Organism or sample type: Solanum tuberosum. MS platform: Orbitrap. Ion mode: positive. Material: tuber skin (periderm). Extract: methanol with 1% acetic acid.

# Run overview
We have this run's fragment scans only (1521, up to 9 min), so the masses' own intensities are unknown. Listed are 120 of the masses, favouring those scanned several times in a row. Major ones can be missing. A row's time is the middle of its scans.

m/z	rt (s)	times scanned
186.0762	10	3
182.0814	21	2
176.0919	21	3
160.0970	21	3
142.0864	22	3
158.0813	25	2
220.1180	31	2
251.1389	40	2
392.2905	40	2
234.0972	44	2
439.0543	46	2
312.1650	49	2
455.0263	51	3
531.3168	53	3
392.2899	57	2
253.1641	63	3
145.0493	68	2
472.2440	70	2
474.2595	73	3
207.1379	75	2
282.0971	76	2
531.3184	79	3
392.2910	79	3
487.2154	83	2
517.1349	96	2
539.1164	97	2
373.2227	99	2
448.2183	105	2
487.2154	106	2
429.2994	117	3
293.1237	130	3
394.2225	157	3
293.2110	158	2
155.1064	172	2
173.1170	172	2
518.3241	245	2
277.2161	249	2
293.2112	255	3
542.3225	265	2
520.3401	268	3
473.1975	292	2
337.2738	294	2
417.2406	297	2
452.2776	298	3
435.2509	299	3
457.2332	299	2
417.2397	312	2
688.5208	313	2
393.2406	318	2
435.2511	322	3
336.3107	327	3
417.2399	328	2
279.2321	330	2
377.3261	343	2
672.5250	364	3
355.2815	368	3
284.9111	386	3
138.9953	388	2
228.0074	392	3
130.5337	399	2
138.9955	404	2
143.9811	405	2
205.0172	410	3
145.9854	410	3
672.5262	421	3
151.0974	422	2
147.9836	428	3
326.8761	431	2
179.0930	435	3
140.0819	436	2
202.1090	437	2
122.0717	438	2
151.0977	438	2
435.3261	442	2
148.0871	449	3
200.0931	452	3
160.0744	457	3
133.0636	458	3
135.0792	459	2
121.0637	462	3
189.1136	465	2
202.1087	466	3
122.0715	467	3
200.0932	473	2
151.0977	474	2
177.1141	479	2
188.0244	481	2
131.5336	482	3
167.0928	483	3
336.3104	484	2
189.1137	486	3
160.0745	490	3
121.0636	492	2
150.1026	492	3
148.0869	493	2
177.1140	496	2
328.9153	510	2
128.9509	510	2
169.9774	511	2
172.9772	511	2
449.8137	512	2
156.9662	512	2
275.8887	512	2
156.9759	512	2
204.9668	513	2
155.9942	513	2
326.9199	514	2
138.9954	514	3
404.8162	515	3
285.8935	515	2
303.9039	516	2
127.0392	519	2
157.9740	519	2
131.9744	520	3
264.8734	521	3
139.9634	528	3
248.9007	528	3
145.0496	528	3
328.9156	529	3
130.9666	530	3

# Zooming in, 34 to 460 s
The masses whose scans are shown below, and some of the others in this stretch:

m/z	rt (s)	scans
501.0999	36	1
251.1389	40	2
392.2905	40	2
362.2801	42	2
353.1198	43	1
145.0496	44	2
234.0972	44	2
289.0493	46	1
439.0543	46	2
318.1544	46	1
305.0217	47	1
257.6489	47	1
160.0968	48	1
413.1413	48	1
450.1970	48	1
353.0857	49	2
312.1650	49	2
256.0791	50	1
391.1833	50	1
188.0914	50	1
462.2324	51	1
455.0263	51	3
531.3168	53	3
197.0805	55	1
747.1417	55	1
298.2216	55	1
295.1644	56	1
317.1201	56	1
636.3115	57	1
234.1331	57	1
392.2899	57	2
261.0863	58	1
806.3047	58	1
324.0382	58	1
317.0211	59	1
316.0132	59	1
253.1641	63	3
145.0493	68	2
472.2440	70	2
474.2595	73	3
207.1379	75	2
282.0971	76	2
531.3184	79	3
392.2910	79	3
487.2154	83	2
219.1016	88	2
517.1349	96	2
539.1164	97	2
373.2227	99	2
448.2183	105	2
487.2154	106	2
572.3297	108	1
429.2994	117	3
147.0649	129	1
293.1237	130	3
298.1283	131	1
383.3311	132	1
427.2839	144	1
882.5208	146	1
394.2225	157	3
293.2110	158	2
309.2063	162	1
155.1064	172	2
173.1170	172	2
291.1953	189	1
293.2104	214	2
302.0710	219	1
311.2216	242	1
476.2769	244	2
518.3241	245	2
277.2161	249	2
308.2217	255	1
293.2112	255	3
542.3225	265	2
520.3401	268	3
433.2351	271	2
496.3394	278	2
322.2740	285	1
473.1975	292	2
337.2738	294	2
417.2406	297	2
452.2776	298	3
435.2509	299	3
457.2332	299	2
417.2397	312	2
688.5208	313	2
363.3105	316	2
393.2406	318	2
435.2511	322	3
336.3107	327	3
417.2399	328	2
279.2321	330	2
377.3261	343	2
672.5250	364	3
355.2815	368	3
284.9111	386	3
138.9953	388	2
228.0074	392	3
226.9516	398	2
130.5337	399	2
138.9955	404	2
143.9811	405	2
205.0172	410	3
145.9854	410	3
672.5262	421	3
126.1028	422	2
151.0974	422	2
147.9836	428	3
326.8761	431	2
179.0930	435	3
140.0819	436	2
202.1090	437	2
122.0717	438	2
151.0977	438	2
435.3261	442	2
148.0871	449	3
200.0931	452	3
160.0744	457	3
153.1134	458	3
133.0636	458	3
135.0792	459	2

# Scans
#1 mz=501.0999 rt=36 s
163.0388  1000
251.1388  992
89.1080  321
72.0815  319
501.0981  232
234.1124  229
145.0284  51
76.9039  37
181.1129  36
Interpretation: Ion formula C19H26KO13+; adduct and structure open. Another ion of the same compound would help confirm this.

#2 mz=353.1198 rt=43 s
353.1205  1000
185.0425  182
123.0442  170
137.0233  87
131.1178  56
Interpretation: Ion formula probably C15H22NaO8+. Another ion of the same compound would help confirm this.
Annotated peaks:
m/z 353.1205 precursor
m/z 185.0425 C6H10NaO5+
m/z 137.0233 C7H5O3+
m/z 123.0442 C7H7O2+

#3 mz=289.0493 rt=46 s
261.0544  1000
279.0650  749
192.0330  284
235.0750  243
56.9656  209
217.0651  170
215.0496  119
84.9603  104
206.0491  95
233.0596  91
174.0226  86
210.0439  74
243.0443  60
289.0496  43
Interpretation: Losses from the precursor: CO to 261.0544, C2H2O3 to 215.0496.

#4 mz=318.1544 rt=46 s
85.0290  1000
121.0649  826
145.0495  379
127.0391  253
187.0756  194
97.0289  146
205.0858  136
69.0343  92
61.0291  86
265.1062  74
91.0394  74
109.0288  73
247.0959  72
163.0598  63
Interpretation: [M+NH4]+ of C14H20O7; a weak lead is Salidroside, OCC1OC(OCCc2ccc(O)cc2)C(O)C(O)C1O or something close to it. Class: Organooxygen compounds.
Annotated peaks:
m/z 247.0959 C14H15O4+
m/z 205.0858 C12H13O3+
m/z 187.0756 C12H11O2+
m/z 163.0598 C6H11O5+
m/z 145.0495 C6H9O4+
m/z 127.0391 C6H7O3+
m/z 121.0649 C8H9O+
m/z 109.0288 C6H5O2+
m/z 97.0289 C5H5O2+
m/z 91.0394 C3H7O3+
m/z 85.0290 C4H5O2+
m/z 69.0343 C4H5O+
m/z 61.0291 C2H5O2+

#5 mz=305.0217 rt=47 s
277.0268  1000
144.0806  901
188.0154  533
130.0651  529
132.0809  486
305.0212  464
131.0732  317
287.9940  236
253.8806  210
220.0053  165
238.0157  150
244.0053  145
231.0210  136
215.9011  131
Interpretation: Reads as iron adduct ion (FeC12H13N2O4+).

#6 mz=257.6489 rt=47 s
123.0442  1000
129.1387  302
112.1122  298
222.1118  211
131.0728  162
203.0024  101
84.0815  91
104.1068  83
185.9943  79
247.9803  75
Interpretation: Unknown.

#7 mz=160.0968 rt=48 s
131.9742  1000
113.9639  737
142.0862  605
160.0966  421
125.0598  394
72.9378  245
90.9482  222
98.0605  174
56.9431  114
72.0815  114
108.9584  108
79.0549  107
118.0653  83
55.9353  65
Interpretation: Ion formula probably C7H14NO3+. Much of the strong signal is not assigned to this ion.

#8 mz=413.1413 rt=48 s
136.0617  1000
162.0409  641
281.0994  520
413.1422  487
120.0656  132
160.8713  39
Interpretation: [M+H]+ of C15H20N6O8, probably N6-Threonylcarbamoyladenosine, CC(O)C(NC(=O)Nc1ncnc2c1ncn2C1OC(CO)C(O)C1O)C(=O)O.
Annotated peaks:
m/z 413.1422 precursor
m/z 281.0994 C10H13N6O4+
m/z 120.0656 C4H10NO3+
Chance of each structure for C15H20N6O8 [M+H]+:
N6-Threonylcarbamoyladenosine, CC(O)C(NC(=O)Nc1ncnc2c1ncn2C1OC(CO)C(O)C1O)C(=O)O, p=0.76
something else, p=0.24

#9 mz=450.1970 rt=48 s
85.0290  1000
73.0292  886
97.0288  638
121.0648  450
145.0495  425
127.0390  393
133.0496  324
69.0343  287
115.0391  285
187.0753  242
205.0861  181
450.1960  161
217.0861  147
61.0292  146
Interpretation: [M+NH4]+ of C19H28O11; a weak lead is OCC1OC(OCCc2ccc(O)cc2)C(OC2OCC(O)C(O)C2O)C(O)C1O or something close to it. Class: Organooxygen compounds.
Annotated peaks:
m/z 450.1960 precursor
m/z 217.0861 C13H13O3+
m/z 205.0861 C12H13O3+
m/z 187.0753 C12H11O2+
m/z 145.0495 C6H9O4+
m/z 133.0496 C5H9O4+
m/z 127.0390 C6H7O3+
m/z 121.0648 C8H9O+
m/z 115.0391 C5H7O3+
m/z 97.0288 C5H5O2+
m/z 85.0290 C4H5O2+
m/z 73.0292 C3H5O2+
m/z 69.0343 C4H5O+
m/z 61.0292 C2H5O2+
Chance of each structure for C19H28O11 [M+NH4]+:
OCC1OC(OCCc2ccc(O)cc2)C(OC2OCC(O)C(O)C2O)C(O)C1O, p=0.29
OCCc1ccc(OC2OC(COC3OCC(O)C(O)C3O)C(O)C(O)C2O)cc1, p=0.09
Oc1ccc(CCOC2OC(COC3OCC(O)C(O)C3O)C(O)C(O)C2O)cc1, p=0.08
Darendoside A, OCC1OC(OCCc2ccc(O)cc2)C(OC2OCC(O)(CO)C2O)C(O)C1O, p=0.03
something else, p=0.51

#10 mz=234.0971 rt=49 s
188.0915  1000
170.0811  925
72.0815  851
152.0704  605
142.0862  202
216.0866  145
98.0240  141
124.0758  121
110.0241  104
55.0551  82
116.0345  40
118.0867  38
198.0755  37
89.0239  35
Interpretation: Tentatively CC(C)C(NC(=O)C(O)CC(=O)O)C(=O)O (C9H15NO6, [M+H]+).
Annotated peaks:
m/z 216.0866 C9H14NO5+ loss of H2O
m/z 188.0915 C8H14NO4+ loss of CH2O2
m/z 170.0811 C8H12NO3+ loss of CH2O2 + H2O
m/z 152.0704 C8H10NO2+
m/z 142.0862 C7H12NO2+ loss of C2H4O4
m/z 124.0758 C7H10NO+
m/z 116.0345 C4H6NO3+
m/z 110.0241 C5H4NO2+
m/z 98.0240 C4H4NO2+
m/z 72.0815 C4H10N+
m/z 55.0551 C4H7+
Chance of each structure for C9H15NO6 [M+H]+:
CC(C)C(NC(=O)C(O)CC(=O)O)C(=O)O, p=0.56
CC(C)C(NC(=O)CC(O)C(=O)O)C(=O)O, p=0.15
something else, p=0.29

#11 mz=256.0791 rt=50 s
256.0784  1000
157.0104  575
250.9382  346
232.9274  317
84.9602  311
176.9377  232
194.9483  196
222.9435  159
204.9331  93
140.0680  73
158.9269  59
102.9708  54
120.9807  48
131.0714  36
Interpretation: Ion C9H15NNaO6+, likely [M+Na]+ of C9H15NO6; structure open.

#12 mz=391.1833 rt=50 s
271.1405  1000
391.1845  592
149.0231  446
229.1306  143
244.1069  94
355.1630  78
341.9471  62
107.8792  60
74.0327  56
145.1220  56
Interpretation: Ion C18H28N2NaO6+, likely [M+Na]+ of C18H28N2O6; structure open.
Annotated peaks:
m/z 391.1845 precursor
m/z 229.1306 C12H18N2NaO+
m/z 149.0231 C8H5O3+
m/z 145.1220 C8H17O2+

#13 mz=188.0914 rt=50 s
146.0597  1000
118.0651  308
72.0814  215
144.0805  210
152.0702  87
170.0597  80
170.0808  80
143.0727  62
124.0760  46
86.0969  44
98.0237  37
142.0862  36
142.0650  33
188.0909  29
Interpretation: Ion formula probably C8H14NO4+. A better scan would help confirm this. Much of the strong signal is not assigned to this ion.

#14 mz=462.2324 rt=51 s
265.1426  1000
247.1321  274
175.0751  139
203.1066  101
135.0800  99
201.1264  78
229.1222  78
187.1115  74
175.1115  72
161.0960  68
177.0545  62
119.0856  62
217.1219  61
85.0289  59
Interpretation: Ion C21H36NO10+, likely [M+NH4]+ of C21H32O10; structure open.

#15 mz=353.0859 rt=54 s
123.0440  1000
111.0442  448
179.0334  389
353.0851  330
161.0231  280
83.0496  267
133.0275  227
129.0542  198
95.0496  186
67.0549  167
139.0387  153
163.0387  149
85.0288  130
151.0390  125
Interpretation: Ion C16H17O9+, likely [M+H]+ of C16H16O9; structure open.
Annotated peaks:
m/z 353.0851 precursor
m/z 179.0334 C9H7O4+
m/z 163.0387 C9H7O3+
m/z 161.0231 C9H5O3+
m/z 151.0390 C8H7O3+
m/z 139.0387 C7H7O3+
m/z 129.0542 C6H9O3+
m/z 123.0440 C7H7O2+
m/z 111.0442 C6H7O2+
m/z 95.0496 C6H7O+
m/z 85.0288 C4H5O2+
m/z 83.0496 C5H7O+
m/z 67.0549 C5H7+
Chance of each structure for C16H16O9 [M+H]+:
Chlorogenoquinone (Not validated), O=C(C=CC1=CC(=O)C(=O)C=C1)OC1CC(O)(C(=O)O)CC(O)C1O, p=0.30
something else, p=0.70

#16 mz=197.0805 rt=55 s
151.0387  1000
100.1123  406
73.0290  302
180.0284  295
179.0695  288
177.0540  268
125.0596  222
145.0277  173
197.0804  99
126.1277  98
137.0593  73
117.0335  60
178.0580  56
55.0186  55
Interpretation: Ion C10H13O4+, likely [M+H]+ of C10H12O4; structure open.
Annotated peaks:
m/z 197.0804 precursor
m/z 151.0387 C8H7O3+ loss of C2H6O
m/z 145.0277 C9H5O2+
m/z 137.0593 C8H9O2+ loss of C2H4O2
m/z 125.0596 C7H9O2+ loss of C3H4O2
m/z 117.0335 C8H5O+
m/z 73.0290 C3H5O2+
m/z 55.0186 C3H3O+
Chance of each structure for C10H12O4 [M+H]+:
beta-Hydroxypropiovanillone, COc1cc(C(=O)CCO)ccc1O, p=0.13
5-(2-hydroxypropyl)-1,3-benzodioxol-4-ol, CC(O)Cc1ccc2c(c1O)OCO2, p=0.06
6-(3-hydroxypropyl)-1,3-benzodioxol-4-ol, OCCCc1cc(O)c2c(c1)OCO2, p=0.03
something else, p=0.78

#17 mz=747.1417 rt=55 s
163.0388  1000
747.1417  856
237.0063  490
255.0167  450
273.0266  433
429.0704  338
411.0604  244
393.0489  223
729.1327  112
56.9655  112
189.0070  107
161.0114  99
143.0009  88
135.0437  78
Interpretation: Ranked ion formulas (unconfirmed): C41H28N2NaO9S+, score 0.19. Losses from the precursor: H2O to 729.1327.

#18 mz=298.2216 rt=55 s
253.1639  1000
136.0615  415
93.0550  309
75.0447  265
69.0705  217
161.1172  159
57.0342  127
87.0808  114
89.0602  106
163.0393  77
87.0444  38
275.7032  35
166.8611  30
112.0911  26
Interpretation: Ion formula probably C13H32NO6+.
Annotated peaks:
m/z 253.1639 C11H25O6+ loss of C2H7N
m/z 161.1172 C8H17O3+
m/z 93.0550 C3H9O3+
m/z 89.0602 C4H9O2+
m/z 87.0808 C5H11O+
m/z 75.0447 C3H7O2+
m/z 69.0705 C5H9+
m/z 57.0342 C3H5O+

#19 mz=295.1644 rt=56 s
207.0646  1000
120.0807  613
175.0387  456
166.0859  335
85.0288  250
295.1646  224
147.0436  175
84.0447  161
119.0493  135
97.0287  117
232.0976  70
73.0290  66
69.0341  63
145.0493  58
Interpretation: Ion formula C15H23N2O4+; adduct and structure open.
Annotated peaks:
m/z 295.1646 precursor
m/z 232.0976 C13H14NO3+
m/z 166.0859 C9H12NO2+
m/z 147.0436 C9H7O2+
m/z 145.0493 C6H9O4+
m/z 120.0807 C8H10N+
m/z 119.0493 C8H7O+
m/z 97.0287 C5H5O2+
m/z 85.0288 C4H5O2+
m/z 84.0447 C4H6NO+
m/z 73.0290 C3H5O2+
m/z 69.0341 C4H5O+

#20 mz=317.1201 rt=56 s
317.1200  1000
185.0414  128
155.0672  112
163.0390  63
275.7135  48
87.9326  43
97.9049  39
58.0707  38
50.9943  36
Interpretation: Ion formula C12H22NaO8+; adduct and structure open. A better scan would help confirm this.

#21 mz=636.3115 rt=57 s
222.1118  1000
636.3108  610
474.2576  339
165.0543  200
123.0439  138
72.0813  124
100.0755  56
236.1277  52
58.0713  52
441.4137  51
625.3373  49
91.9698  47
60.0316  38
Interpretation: Ion formula C31H46N3O11+; adduct and structure open.

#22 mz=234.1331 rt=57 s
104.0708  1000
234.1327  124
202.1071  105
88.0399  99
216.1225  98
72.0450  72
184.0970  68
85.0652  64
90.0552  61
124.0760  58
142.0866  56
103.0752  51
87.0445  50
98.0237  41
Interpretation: Tentatively Methyl pantothenate, COC(=O)CCNC(=O)C(O)C(C)(C)CO (C10H19NO5, [M+H]+). Class: Carboxylic acids and derivatives.
Annotated peaks:
m/z 234.1327 precursor
m/z 216.1225 C10H18NO4+ loss of H2O
m/z 202.1071 C9H16NO4+ loss of CH4O
m/z 184.0970 C9H14NO3+
m/z 142.0866 C7H12NO2+ loss of C3H8O3
m/z 124.0760 C7H10NO+
m/z 104.0708 C4H10NO2+
m/z 103.0752 C5H11O2+
m/z 98.0237 C4H4NO2+
m/z 90.0552 C3H8NO2+
m/z 88.0399 C3H6NO2+
m/z 87.0445 C4H7O2+
m/z 85.0652 C5H9O+
m/z 72.0450 C3H6NO+
Chance of each structure for C10H19NO5 [M+H]+:
Methyl pantothenate, COC(=O)CCNC(=O)C(O)C(C)(C)CO, p=0.63
something else, p=0.37

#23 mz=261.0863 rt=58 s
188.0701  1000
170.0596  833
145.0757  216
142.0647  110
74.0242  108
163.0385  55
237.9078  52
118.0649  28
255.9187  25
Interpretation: [M+H]+ of C13H12N2O4, probably O=C(O)C1Cc2c([nH]c3ccccc23)C(C(=O)O)N1.
Annotated peaks:
m/z 188.0701 C11H10NO2+ loss of C2H3NO2
m/z 170.0596 C11H8NO+ loss of C2H5NO3
m/z 163.0385 C9H7O3+ loss of C4H6N2O
m/z 145.0757 C9H9N2+
m/z 142.0647 C10H8N+
m/z 74.0242 C2H4NO2+
Chance of each structure for C13H12N2O4 [M+H]+:
O=C(O)C1Cc2c([nH]c3ccccc23)C(C(=O)O)N1, p=0.73
something else, p=0.27

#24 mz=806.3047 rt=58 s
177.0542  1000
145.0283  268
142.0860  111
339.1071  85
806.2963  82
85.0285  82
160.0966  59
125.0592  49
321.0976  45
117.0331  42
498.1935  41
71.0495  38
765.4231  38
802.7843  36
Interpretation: Ion formula probably C35H52NO20+.
Annotated peaks:
m/z 339.1071 C16H19O8+
m/z 321.0976 C16H17O7+
m/z 177.0542 C10H9O3+
m/z 160.0966 C7H14NO3+
m/z 145.0283 C9H5O2+
m/z 142.0860 C7H12NO2+
m/z 125.0592 C7H9O2+
m/z 117.0331 C8H5O+
m/z 85.0285 C4H5O2+

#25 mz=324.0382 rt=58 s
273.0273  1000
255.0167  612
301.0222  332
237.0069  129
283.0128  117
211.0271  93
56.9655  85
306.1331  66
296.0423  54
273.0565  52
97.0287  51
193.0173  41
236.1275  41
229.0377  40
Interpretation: Reads as metal adduct ion.

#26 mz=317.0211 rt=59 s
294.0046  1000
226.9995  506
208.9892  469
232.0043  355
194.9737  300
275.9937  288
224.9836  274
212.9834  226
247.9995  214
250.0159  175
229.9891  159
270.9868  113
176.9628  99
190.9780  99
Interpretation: Reads as iron adduct ion (FeC13H13N2O4+).

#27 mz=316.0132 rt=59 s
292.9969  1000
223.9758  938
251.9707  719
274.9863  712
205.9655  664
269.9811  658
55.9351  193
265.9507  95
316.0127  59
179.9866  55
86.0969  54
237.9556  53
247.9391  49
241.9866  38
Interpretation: Reads as inorganic or metal-containing ion.

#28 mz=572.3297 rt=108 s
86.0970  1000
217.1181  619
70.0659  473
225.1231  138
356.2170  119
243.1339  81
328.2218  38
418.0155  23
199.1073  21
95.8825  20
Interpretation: Ion C26H46N5O9+, likely [M+H]+ of C26H45N5O9; structure open.
Annotated peaks:
m/z 356.2170 C17H30N3O5+
m/z 243.1339 C11H19N2O4+
m/z 225.1231 C11H17N2O3+
m/z 217.1181 C9H17N2O4+
m/z 86.0970 C5H12N+
m/z 70.0659 C4H8N+

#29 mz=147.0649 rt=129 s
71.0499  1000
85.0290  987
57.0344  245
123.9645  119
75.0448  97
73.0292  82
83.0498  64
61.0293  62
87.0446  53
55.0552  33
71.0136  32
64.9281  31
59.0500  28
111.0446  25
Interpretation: Ion formula C6H11O4+; adduct and structure open.
Annotated peaks:
m/z 87.0446 C4H7O2+ loss of C2H4O2
m/z 85.0290 C4H5O2+ loss of C2H6O2
m/z 83.0498 C5H7O+ loss of CH2O2 + H2O
m/z 75.0448 C3H7O2+ loss of C3H4O2
m/z 73.0292 C3H5O2+ loss of C3H6O2
m/z 71.0499 C4H7O+ loss of C2H4O3
m/z 61.0293 C2H5O2+ loss of C4H6O2
m/z 57.0344 C3H5O+ loss of C3H6O3

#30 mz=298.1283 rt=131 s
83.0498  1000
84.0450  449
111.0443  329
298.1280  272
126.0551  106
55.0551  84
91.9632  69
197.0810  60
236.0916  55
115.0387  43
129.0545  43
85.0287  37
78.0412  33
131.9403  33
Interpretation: Ion formula probably C14H20NO6+.
Annotated peaks:
m/z 298.1280 precursor
m/z 236.0916 C12H14NO4+ loss of C2H6O2
m/z 197.0810 C10H13O4+
m/z 129.0545 C6H9O3+
m/z 126.0551 C6H8NO2+
m/z 115.0387 C5H7O3+
m/z 111.0443 C6H7O2+
m/z 84.0450 C4H6NO+
m/z 83.0498 C5H7O+
m/z 55.0551 C4H7+

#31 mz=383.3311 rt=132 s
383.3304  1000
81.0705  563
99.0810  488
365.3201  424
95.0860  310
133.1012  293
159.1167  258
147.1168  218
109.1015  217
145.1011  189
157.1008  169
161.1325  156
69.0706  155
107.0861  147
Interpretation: Ion formula C27H43O+; adduct and structure open. Class: Steroids and steroid derivatives.
Annotated peaks:
m/z 383.3304 precursor
m/z 365.3201 C27H41+ loss of H2O
m/z 161.1325 C12H17+
m/z 159.1167 C12H15+
m/z 157.1008 C12H13+
m/z 147.1168 C11H15+
m/z 145.1011 C11H13+
m/z 133.1012 C10H13+
m/z 109.1015 C8H13+
m/z 107.0861 C8H11+
m/z 99.0810 C6H11O+
m/z 95.0860 C7H11+
m/z 81.0705 C6H9+
m/z 69.0706 C5H9+

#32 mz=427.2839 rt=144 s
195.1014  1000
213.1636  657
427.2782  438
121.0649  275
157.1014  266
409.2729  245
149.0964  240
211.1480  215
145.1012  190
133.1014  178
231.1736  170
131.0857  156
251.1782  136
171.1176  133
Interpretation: Ion formula C27H39O4+; adduct and structure open.
Annotated peaks:
m/z 409.2729 C27H37O3+ loss of H2O
m/z 213.1636 C16H21+
m/z 211.1480 C16H19+
m/z 195.1014 C11H15O3+
m/z 171.1176 C13H15+
m/z 157.1014 C12H13+
m/z 149.0964 C10H13O+
m/z 145.1012 C11H13+
m/z 133.1014 C10H13+
m/z 131.0857 C10H11+
m/z 121.0649 C8H9O+

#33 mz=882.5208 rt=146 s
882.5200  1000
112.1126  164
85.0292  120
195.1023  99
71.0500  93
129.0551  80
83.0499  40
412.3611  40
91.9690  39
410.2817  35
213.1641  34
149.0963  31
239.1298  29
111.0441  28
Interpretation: Ion formula probably C46H76NO15+.
Annotated peaks:
m/z 882.5200 precursor
m/z 410.2817 C27H38O3+•
m/z 239.1298 C16H17NO+•
m/z 213.1641 C16H21+
m/z 195.1023 C11H15O3+
m/z 149.0963 C10H13O+
m/z 129.0551 C6H9O3+
m/z 112.1126 C7H14N+
m/z 111.0441 C6H7O2+
m/z 85.0292 C4H5O2+
m/z 83.0499 C5H7O+
m/z 71.0500 C4H7O+
Chance of each structure for C46H75NO15 [M+H]+:
CC1CCC2(CC3CC4C5CC=C6CC(OC7OC(CO)C(O)C(OC8OC(CO)C(O)C(O)C8O)C7OC7OC(C)C(O)C(O)C7O)CCC6(C)C5CCC4(C)C3C2C)NC1, p=0.13
something else, p=0.87

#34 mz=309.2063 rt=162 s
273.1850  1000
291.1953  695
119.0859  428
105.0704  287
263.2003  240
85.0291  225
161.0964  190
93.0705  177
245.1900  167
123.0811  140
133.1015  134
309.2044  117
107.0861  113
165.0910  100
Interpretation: Ion formula C18H29O4+; adduct and structure open.
Annotated peaks:
m/z 309.2044 precursor
m/z 291.1953 C18H27O3+ loss of H2O
m/z 273.1850 C18H25O2+ loss of 2 H2O
m/z 263.2003 C17H27O2+ loss of CH2O2
m/z 245.1900 C17H25O+ loss of CH2O2 + H2O
m/z 165.0910 C10H13O2+
m/z 161.0964 C11H13O+
m/z 133.1015 C10H13+
m/z 123.0811 C8H11O+
m/z 119.0859 C9H11+
m/z 107.0861 C8H11+
m/z 105.0704 C8H9+
m/z 93.0705 C7H9+
m/z 85.0291 C4H5O2+

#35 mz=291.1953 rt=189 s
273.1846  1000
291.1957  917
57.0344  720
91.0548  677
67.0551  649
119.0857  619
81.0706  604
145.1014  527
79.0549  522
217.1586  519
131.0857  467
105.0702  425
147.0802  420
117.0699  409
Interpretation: Ion formula C18H27O3+; adduct and structure open.
Annotated peaks:
m/z 291.1957 precursor
m/z 273.1846 C18H25O2+ loss of H2O
m/z 217.1586 C15H21O+ loss of C3H6O2
m/z 147.0802 C10H11O+
m/z 145.1014 C11H13+
m/z 131.0857 C10H11+
m/z 119.0857 C9H11+
m/z 117.0699 C9H9+
m/z 105.0702 C8H9+
m/z 91.0548 C7H7+
m/z 81.0706 C6H9+
m/z 79.0549 C6H7+
m/z 67.0551 C5H7+
m/z 57.0344 C3H5O+

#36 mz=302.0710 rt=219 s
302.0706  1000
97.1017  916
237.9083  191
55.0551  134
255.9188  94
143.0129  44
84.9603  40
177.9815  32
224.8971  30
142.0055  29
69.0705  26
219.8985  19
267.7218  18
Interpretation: Level 2: Fenhexamid | C14H17Cl2NO2 | [M+H]+ | CC1(C(=O)Nc2ccc(O)c(Cl)c2Cl)CCCCC1.
Annotated peaks:
m/z 302.0706 precursor
m/z 177.9815 C6H6Cl2NO+
m/z 142.0055 C6H5ClNO+
m/z 97.1017 C7H13+
m/z 69.0705 C5H9+
m/z 55.0551 C4H7+

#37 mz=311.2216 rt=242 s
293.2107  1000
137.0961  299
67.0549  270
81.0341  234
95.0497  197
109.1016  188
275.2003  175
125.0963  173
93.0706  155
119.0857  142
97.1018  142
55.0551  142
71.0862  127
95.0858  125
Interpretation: Ion formula C18H31O4+; adduct and structure open.
Annotated peaks:
m/z 293.2107 C18H29O3+ loss of H2O
m/z 275.2003 C18H27O2+ loss of 2 H2O
m/z 137.0961 C9H13O+
m/z 125.0963 C8H13O+
m/z 119.0857 C9H11+
m/z 109.1016 C8H13+
m/z 97.1018 C7H13+
m/z 95.0858 C7H11+
m/z 95.0497 C6H7O+
m/z 93.0706 C7H9+
m/z 81.0341 C5H5O+
m/z 71.0862 C5H11+
m/z 67.0549 C5H7+
m/z 55.0551 C4H7+

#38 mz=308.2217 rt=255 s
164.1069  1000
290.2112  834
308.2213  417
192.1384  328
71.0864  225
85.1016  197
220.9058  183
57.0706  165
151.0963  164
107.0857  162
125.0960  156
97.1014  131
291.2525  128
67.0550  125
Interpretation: Ion formula C18H30NO3+; adduct and structure open.
Annotated peaks:
m/z 308.2213 precursor
m/z 290.2112 C18H28NO2+ loss of H2O
m/z 192.1384 C12H18NO+
m/z 164.1069 C10H14NO+
m/z 125.0960 C8H13O+
m/z 107.0857 C8H11+
m/z 97.1014 C7H13+
m/z 85.1016 C6H13+
m/z 71.0864 C5H11+
m/z 67.0550 C5H7+
m/z 57.0706 C4H9+

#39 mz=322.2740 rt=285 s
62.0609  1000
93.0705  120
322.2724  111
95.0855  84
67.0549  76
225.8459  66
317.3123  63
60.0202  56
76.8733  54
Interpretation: Fragments are those of a N-acylethanolamine. Mass fits NAE 18:3, C20H35NO2, as [M+H]+.
Annotated peaks:
m/z 322.2724 precursor
m/z 95.0855 C7H11+
m/z 93.0705 C7H9+
m/z 67.0549 C5H7+
m/z 62.0609 C2H8NO+

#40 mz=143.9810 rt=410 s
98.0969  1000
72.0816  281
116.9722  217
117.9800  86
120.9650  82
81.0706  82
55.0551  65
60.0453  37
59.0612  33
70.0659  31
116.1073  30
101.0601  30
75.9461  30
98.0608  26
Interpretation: Unassigned.

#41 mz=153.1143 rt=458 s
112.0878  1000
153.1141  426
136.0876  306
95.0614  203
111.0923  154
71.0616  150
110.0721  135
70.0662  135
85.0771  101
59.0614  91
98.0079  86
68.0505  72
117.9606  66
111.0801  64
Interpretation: Losses from the precursor: NH3 to 136.0876. Fragments with one fitting formula: 111.0923 C6H11N2+.

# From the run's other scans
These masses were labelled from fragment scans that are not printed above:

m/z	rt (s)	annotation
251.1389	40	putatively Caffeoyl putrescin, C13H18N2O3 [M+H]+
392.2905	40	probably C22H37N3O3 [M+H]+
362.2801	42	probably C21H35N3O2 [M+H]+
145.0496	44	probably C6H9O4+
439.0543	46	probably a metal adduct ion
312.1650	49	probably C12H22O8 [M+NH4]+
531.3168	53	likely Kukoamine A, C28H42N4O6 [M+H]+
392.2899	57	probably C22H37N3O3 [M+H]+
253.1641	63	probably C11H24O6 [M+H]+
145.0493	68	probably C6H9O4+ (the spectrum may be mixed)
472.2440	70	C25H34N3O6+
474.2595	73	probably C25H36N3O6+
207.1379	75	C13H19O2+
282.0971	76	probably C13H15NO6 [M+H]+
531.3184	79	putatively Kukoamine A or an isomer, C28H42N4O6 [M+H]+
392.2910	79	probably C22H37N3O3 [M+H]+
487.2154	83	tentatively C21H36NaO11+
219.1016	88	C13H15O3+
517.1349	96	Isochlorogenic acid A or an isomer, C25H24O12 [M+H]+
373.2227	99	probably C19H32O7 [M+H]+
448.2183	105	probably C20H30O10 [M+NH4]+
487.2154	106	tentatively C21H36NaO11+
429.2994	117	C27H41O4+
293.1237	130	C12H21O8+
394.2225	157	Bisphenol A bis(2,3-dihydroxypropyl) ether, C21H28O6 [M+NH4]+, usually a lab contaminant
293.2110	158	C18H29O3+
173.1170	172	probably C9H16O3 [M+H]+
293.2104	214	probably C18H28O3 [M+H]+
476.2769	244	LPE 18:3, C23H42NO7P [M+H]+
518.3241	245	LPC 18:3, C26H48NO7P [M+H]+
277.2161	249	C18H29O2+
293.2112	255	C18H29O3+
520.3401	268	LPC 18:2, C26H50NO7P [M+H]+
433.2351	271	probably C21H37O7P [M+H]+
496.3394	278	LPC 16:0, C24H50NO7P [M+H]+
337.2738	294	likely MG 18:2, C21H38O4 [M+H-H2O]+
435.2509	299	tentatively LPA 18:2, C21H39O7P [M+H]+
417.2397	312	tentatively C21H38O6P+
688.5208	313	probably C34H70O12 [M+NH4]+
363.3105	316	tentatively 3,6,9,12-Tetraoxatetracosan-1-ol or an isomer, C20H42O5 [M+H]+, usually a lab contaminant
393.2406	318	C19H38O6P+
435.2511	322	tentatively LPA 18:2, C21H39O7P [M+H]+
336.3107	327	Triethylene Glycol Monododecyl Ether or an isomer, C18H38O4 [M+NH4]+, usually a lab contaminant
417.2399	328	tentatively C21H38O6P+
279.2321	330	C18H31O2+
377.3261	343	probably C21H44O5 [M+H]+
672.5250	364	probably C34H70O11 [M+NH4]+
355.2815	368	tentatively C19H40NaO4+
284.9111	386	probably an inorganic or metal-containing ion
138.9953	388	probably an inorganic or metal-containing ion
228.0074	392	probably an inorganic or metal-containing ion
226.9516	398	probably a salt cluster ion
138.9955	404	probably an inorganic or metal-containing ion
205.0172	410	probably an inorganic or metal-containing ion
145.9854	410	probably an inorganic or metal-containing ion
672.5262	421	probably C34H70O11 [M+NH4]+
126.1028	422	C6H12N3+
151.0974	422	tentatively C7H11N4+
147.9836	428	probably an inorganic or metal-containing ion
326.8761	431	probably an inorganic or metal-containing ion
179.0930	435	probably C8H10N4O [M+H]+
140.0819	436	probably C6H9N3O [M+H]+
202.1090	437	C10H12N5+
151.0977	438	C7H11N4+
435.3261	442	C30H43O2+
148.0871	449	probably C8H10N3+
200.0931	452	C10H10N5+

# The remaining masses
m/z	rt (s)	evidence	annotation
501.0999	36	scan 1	probably C19H26KO13+
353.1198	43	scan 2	tentatively C15H22NaO8+
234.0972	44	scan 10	tentatively CC(C)C(NC(=O)C(O)CC(=O)O)C(=O)O, C9H15NO6 [M+H]+
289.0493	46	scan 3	no label
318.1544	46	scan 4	tentatively Salidroside or an isomer, C14H20O7 [M+NH4]+
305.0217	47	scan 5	probably an iron adduct ion
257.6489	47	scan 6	no label
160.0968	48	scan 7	tentatively C7H14NO3+ (the spectrum may be mixed)
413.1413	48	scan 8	likely N6-Threonylcarbamoyladenosine, C15H20N6O8 [M+H]+
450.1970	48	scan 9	tentatively OCC1OC(OCCc2ccc(O)cc2)C(OC2OCC(O)C(O)C2O)C(O)C1O or an isomer, C19H28O11 [M+NH4]+
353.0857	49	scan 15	probably C16H16O9 [M+H]+
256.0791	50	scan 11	probably C9H15NO6 [M+Na]+
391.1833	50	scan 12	probably C18H28N2O6 [M+Na]+
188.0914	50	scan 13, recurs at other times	tentatively C8H14NO4+ (the spectrum may be mixed) (perhaps background, or a peak's tail)
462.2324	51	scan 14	probably C21H32O10 [M+NH4]+
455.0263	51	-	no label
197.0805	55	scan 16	probably C10H12O4 [M+H]+
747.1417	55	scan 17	no label
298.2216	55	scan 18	tentatively C13H32NO6+
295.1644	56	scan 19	C15H23N2O4+
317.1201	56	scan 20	probably C12H22NaO8+
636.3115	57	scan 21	probably C31H46N3O11+
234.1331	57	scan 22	tentatively Methyl pantothenate, C10H19NO5 [M+H]+
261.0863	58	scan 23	likely O=C(O)C1Cc2c([nH]c3ccccc23)C(C(=O)O)N1, C13H12N2O4 [M+H]+
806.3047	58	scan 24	tentatively C35H52NO20+
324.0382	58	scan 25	probably a metal adduct ion
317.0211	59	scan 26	probably an iron adduct ion
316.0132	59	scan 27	probably an inorganic or metal-containing ion
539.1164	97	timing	probably [M+Na]+ of the molecule that gives 517.1349 (Isochlorogenic acid A or an isomer)
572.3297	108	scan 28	probably C26H45N5O9 [M+H]+
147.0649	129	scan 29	C6H11O4+
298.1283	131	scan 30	tentatively C14H20NO6+
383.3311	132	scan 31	C27H43O+
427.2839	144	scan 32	C27H39O4+
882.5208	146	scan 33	tentatively C46H76NO15+
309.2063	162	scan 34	C18H29O4+
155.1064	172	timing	probably [M+H-H2O]+ of the molecule that gives 173.1170 (C9H16O3)
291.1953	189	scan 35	C18H27O3+
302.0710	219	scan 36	putatively Fenhexamid, C14H17Cl2NO2 [M+H]+
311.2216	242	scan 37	C18H31O4+
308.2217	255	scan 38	C18H30NO3+
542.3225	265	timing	probably [M+Na]+ of the molecule that gives 520.3401 (LPC 18:2)
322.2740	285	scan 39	NAE 18:3, C20H35NO2 [M+H]+
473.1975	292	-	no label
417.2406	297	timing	probably [M+H-H2O]+ of the molecule that gives 435.2509 (tentatively LPA 18:2)
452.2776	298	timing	probably [M+NH4]+ of the molecule that gives 435.2509 (tentatively LPA 18:2)
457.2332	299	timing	probably [M+Na]+ of the molecule that gives 435.2509 (tentatively LPA 18:2)
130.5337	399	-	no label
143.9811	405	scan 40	no label
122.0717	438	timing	probably [M+H-H2O]+ of the molecule that gives 140.0819 (C6H9N3O)
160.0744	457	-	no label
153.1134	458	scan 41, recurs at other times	no label (perhaps background, or a peak's tail)
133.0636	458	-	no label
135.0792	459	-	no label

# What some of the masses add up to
- At 96 s, 2 masses probably come from one molecule, Isochlorogenic acid A or an isomer (C25H24O12): 517.1349 [M+H]+ and 539.1164 [M+Na]+.
- At 172 s, 2 masses probably come from one molecule, C9H16O3: 173.1170 [M+H]+ and 155.1064 [M+H-H2O]+.
- At 268 s, 2 masses probably come from one molecule, LPC 18:2 (C26H50NO7P): 520.3401 [M+H]+ and 542.3225 [M+Na]+.
- At 299 s, 4 masses probably come from one molecule, tentatively LPA 18:2 (C21H39O7P): 435.2509 [M+H]+, 457.2332 [M+Na]+, 452.2776 [M+NH4]+ and 417.2406 [M+H-H2O]+.
- At 436 s, 2 masses probably come from one molecule, C6H9N3O: 140.0819 [M+H]+ and 122.0717 [M+H-H2O]+.